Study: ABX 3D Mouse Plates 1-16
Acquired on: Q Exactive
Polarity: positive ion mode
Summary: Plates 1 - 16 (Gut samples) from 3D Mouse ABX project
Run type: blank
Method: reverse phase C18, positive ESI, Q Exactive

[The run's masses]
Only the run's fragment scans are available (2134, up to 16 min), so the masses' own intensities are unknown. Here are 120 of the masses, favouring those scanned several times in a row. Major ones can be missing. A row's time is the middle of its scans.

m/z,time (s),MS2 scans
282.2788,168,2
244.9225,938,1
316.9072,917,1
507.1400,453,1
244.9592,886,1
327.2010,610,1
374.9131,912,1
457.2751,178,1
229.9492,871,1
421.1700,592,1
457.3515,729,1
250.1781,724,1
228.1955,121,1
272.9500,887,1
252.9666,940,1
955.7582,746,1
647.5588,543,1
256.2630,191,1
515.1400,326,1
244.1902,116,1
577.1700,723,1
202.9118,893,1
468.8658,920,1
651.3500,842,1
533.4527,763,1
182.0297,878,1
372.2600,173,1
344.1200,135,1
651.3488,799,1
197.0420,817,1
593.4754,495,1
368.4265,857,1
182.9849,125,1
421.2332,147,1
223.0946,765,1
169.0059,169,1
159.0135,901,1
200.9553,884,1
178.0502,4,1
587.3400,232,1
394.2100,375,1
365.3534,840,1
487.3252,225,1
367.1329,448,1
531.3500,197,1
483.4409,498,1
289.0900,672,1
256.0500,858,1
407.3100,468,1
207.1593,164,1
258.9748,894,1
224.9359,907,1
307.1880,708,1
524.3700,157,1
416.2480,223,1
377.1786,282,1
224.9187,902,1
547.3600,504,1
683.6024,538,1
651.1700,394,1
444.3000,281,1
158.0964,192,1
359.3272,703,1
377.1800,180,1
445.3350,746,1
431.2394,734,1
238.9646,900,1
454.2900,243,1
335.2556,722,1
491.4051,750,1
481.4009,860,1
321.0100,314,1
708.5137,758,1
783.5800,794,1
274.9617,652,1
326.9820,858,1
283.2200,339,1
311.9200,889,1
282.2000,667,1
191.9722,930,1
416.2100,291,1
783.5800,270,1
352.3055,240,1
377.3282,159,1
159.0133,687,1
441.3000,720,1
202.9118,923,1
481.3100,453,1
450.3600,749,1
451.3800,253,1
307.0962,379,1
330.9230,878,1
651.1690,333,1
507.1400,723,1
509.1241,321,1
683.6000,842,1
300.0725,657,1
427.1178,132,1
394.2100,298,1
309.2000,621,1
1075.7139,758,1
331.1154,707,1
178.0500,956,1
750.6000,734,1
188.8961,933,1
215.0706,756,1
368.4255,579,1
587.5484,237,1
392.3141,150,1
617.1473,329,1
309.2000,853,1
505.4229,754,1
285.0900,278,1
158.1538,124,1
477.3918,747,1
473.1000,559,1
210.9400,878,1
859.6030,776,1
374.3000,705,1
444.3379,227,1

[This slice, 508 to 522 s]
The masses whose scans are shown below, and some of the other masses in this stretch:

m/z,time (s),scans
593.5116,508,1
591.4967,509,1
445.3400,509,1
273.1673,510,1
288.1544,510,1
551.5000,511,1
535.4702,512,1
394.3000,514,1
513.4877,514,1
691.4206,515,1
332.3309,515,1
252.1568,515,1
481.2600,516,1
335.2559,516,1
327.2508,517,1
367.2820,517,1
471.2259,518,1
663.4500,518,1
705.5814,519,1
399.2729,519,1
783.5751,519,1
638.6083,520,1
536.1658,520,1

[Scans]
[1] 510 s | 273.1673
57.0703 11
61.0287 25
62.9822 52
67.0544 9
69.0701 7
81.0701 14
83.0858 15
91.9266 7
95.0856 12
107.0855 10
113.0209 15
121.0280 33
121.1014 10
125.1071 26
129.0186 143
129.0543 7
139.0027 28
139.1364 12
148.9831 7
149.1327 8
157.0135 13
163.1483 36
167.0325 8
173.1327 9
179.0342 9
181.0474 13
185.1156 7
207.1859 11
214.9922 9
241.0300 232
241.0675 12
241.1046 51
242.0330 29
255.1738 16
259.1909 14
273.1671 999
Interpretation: Low-mass fragments fit 163.1483 C12H19+, 125.1071 C7H13N2+, 83.0858 C6H11+, 81.0701 C6H9+, 61.0287 C2H5O2+.

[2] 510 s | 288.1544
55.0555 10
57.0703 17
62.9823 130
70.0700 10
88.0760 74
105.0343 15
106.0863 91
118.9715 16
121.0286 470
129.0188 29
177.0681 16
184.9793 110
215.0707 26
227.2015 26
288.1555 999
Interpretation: Low-mass fragments fit 106.0863 C4H12NO2+, 88.0760 C4H10NO+.

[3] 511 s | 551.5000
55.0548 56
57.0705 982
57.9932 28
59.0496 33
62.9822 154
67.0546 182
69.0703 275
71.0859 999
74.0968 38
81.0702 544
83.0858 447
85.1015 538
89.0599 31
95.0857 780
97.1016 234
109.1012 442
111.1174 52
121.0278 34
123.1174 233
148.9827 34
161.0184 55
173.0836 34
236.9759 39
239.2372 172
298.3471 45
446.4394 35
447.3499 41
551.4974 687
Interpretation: Low-mass fragments fit 123.1174 C9H15+, 111.1174 C8H15+, 109.1012 C8H13+, 97.1016 C7H13+, 95.0857 C7H11+, 85.1015 C6H13+, 83.0858 C6H11+, 81.0702 C6H9+, 71.0859 C5H11+, 69.0703 C5H9+, 67.0546 C5H7+, 57.0705 C4H9+, 55.0548 C4H7+. Candidate ion formulas, none certain: C35H67O4+ 0.38. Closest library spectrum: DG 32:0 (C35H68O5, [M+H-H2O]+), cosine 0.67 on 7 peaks; too weak to name it.

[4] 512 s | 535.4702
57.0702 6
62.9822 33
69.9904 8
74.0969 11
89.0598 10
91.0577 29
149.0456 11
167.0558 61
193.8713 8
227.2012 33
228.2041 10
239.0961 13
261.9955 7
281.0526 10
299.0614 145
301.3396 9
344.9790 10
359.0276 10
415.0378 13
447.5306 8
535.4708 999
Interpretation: Reads as siloxane background ion.

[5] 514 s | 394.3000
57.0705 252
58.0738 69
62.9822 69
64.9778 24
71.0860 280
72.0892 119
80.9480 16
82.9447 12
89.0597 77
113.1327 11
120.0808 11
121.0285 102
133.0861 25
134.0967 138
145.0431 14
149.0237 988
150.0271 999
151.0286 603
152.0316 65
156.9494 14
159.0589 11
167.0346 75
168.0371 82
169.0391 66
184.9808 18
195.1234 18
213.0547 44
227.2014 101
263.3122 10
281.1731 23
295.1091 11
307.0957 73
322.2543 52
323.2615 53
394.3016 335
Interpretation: Low-mass fragments fit 134.0967 C9H12N+, 89.0597 C4H9O2+, 71.0860 C5H11+, 57.0705 C4H9+.

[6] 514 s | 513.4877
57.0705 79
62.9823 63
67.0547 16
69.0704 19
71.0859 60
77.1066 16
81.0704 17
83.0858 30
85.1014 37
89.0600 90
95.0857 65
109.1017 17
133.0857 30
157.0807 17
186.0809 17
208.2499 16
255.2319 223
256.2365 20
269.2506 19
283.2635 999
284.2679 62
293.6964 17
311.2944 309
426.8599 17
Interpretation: The ion is C32H65O4+.
Assigned peaks: 57.0705: C4H9+; 71.0859: C5H11+; 95.0857: C7H11+; 255.2319: C16H31O2+; 283.2635: C18H35O2+; 311.2944: C20H39O2+

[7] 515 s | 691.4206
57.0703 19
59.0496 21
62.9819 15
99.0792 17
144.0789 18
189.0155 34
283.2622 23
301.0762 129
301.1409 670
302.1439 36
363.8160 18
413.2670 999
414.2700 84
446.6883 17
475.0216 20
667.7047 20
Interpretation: Ion C40H60NaO8+, likely [M+Na]+ of C40H60O8; structure open.
Assigned peaks: 301.1409: C16H22NaO4+

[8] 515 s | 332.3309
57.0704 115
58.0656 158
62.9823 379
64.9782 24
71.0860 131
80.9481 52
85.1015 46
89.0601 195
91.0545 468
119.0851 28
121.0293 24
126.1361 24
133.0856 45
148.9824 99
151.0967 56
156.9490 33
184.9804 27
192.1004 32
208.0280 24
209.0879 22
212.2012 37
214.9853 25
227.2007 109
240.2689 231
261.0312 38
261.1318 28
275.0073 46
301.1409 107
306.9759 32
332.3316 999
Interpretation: Tentatively Benzyl-dimethyl-tetradecylammonium, CCCCCCCCCCCCCC[N+](C)(C)Cc1ccccc1 or a related isomer (C23H42N, [M]+). The call may need more than this one scan.
Assigned peaks: 57.0704: C4H9+; 58.0656: C3H8N+; 71.0860: C5H11+; 85.1015: C6H13+; 91.0545: C7H7+; 119.0851: C9H11+; 240.2689: C16H34N+ (loss of C7H8); 332.3316: C23H42N+ precursor

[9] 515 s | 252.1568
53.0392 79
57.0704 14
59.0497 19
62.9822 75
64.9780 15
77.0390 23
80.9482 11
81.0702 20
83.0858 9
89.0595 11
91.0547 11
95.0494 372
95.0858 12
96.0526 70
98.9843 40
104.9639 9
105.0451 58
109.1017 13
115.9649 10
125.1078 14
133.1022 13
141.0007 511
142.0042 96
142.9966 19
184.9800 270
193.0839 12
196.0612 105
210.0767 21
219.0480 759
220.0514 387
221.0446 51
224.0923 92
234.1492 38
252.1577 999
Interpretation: Low-mass fragments fit 53.0392 C4H5+.

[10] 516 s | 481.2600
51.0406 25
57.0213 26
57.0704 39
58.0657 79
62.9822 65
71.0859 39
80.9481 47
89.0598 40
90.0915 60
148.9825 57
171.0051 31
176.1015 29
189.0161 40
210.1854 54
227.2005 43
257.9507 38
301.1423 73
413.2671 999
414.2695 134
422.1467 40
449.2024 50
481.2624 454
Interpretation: Low-mass fragments fit 90.0915 C4H12NO+, 58.0657 C3H8N+.

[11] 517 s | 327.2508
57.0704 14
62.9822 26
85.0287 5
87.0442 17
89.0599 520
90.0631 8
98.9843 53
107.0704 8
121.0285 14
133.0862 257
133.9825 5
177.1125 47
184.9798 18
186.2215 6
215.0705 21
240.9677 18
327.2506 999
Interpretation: Ion formula probably C17H36NaO4+.

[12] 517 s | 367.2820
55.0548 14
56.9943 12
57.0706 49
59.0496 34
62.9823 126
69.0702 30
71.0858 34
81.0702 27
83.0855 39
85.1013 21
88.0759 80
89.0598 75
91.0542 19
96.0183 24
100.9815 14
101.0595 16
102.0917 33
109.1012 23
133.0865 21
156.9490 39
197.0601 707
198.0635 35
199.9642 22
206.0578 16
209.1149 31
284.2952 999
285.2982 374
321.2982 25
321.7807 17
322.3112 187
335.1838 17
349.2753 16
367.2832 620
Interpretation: Low-mass fragments fit 89.0598 C4H9O2+, 88.0759 C4H10NO+.

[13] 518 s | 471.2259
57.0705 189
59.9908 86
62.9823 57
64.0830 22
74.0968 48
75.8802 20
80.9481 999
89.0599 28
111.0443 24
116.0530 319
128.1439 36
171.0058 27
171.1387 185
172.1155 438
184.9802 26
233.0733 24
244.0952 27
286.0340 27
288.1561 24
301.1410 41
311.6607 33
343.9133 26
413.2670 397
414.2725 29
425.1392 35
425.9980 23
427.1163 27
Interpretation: Low-mass fragments fit 171.1387 C10H19O2+, 57.0705 C4H9+.

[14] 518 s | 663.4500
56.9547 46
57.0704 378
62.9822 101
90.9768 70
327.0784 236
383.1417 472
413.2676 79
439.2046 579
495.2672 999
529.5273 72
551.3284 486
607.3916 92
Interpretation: [M+H]+ of C42H63O4P; probably Tris(2,4-di-tert-butylphenyl)phosphate, CC(C)(C)c1ccc(OP(=O)(Oc2ccc(C(C)(C)C)cc2C(C)(C)C)Oc2ccc(C(C)(C)C)cc2C(C)(C)C)c(C(C)(C)C)c1 or a near isomer.
Assigned peaks: 57.0704: C4H9+; 327.0784: C18H16O4P+; 383.1417: C22H24O4P+; 439.2046: C26H32O4P+; 495.2672: C30H40O4P+; 551.3284: C34H48O4P+; 607.3916: C38H56O4P+ (loss of C4H8)
Chance of each structure for C42H63O4P [M+H]+: Tris(2,4-di-tert-butylphenyl)phosphate, CC(C)(C)c1ccc(OP(=O)(Oc2ccc(C(C)(C)C)cc2C(C)(C)C)Oc2ccc(C(C)(C)C)cc2C(C)(C)C)c(C(C)(C)C)c1: 0.30; tris(3,5-ditert-butylphenyl) phosphate, CC(C)(C)c1cc(OP(=O)(Oc2cc(C(C)(C)C)cc(C(C)(C)C)c2)Oc2cc(C(C)(C)C)cc(C(C)(C)C)c2)cc(C(C)(C)C)c1: 0.05; tris[2-(2,4,4-trimethylpentan-2-yl)phenyl] phosphate, CC(C)(C)CC(C)(C)c1ccccc1OP(=O)(Oc1ccccc1C(C)(C)CC(C)(C)C)Oc1ccccc1C(C)(C)CC(C)(C)C: 0.05; something else: 0.60

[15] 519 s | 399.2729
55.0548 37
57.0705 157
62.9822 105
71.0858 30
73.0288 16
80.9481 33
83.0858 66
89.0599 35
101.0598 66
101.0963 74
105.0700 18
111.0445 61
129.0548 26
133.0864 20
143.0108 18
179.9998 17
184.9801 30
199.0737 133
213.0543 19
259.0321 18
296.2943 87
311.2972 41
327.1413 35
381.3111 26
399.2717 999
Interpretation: Low-mass fragments fit 105.0700 C8H9+, 89.0599 C4H9O2+, 83.0858 C6H11+, 73.0288 C3H5O2+, 71.0858 C5H11+, 57.0705 C4H9+, 55.0548 C4H7+.

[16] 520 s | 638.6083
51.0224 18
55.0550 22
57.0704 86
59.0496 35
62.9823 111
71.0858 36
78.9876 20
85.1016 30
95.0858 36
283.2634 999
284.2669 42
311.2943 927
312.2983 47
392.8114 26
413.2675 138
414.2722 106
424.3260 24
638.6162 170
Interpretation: The ion is C40H80NO4+.
Assigned peaks: 57.0704: C4H9+; 283.2634: C18H35O2+; 311.2943: C20H39O2+; 638.6162: C40H80NO4+ precursor

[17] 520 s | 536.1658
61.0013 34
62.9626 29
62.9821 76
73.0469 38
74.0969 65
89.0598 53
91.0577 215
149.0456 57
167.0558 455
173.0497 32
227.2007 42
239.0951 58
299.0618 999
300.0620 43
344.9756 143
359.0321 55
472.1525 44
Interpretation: Reads as siloxane background ion.

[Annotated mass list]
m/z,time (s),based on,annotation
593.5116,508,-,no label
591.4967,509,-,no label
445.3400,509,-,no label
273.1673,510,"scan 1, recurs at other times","no label (perhaps background, or a peak's tail)"
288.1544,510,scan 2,no label
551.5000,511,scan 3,no label
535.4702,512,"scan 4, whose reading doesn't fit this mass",no label
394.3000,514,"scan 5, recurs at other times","no label (perhaps background, or a peak's tail)"
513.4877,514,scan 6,C32H65O4+
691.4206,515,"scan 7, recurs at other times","probably C40H60O8 [M+Na]+ (perhaps background, or a peak's tail)"
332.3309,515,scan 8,"tentatively Benzyl-dimethyl-tetradecylammonium or an isomer, C23H42N [M]+, usually a lab contaminant"
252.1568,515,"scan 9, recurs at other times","no label (perhaps background, or a peak's tail)"
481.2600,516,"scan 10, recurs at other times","no label (perhaps background, or a peak's tail)"
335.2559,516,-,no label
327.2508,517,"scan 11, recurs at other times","tentatively C17H36NaO4+ (perhaps background, or a peak's tail)"
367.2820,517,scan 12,no label
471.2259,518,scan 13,no label
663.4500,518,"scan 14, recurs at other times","likely Tris(2,4-di-tert-butylphenyl)phosphate or an isomer, C42H63O4P [M+H]+, usually a lab contaminant (perhaps background, or a peak's tail)"
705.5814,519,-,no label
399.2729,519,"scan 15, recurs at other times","no label (perhaps background, or a peak's tail)"
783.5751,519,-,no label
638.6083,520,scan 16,C40H80NO4+
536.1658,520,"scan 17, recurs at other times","probably a siloxane background ion (perhaps background, or a peak's tail)"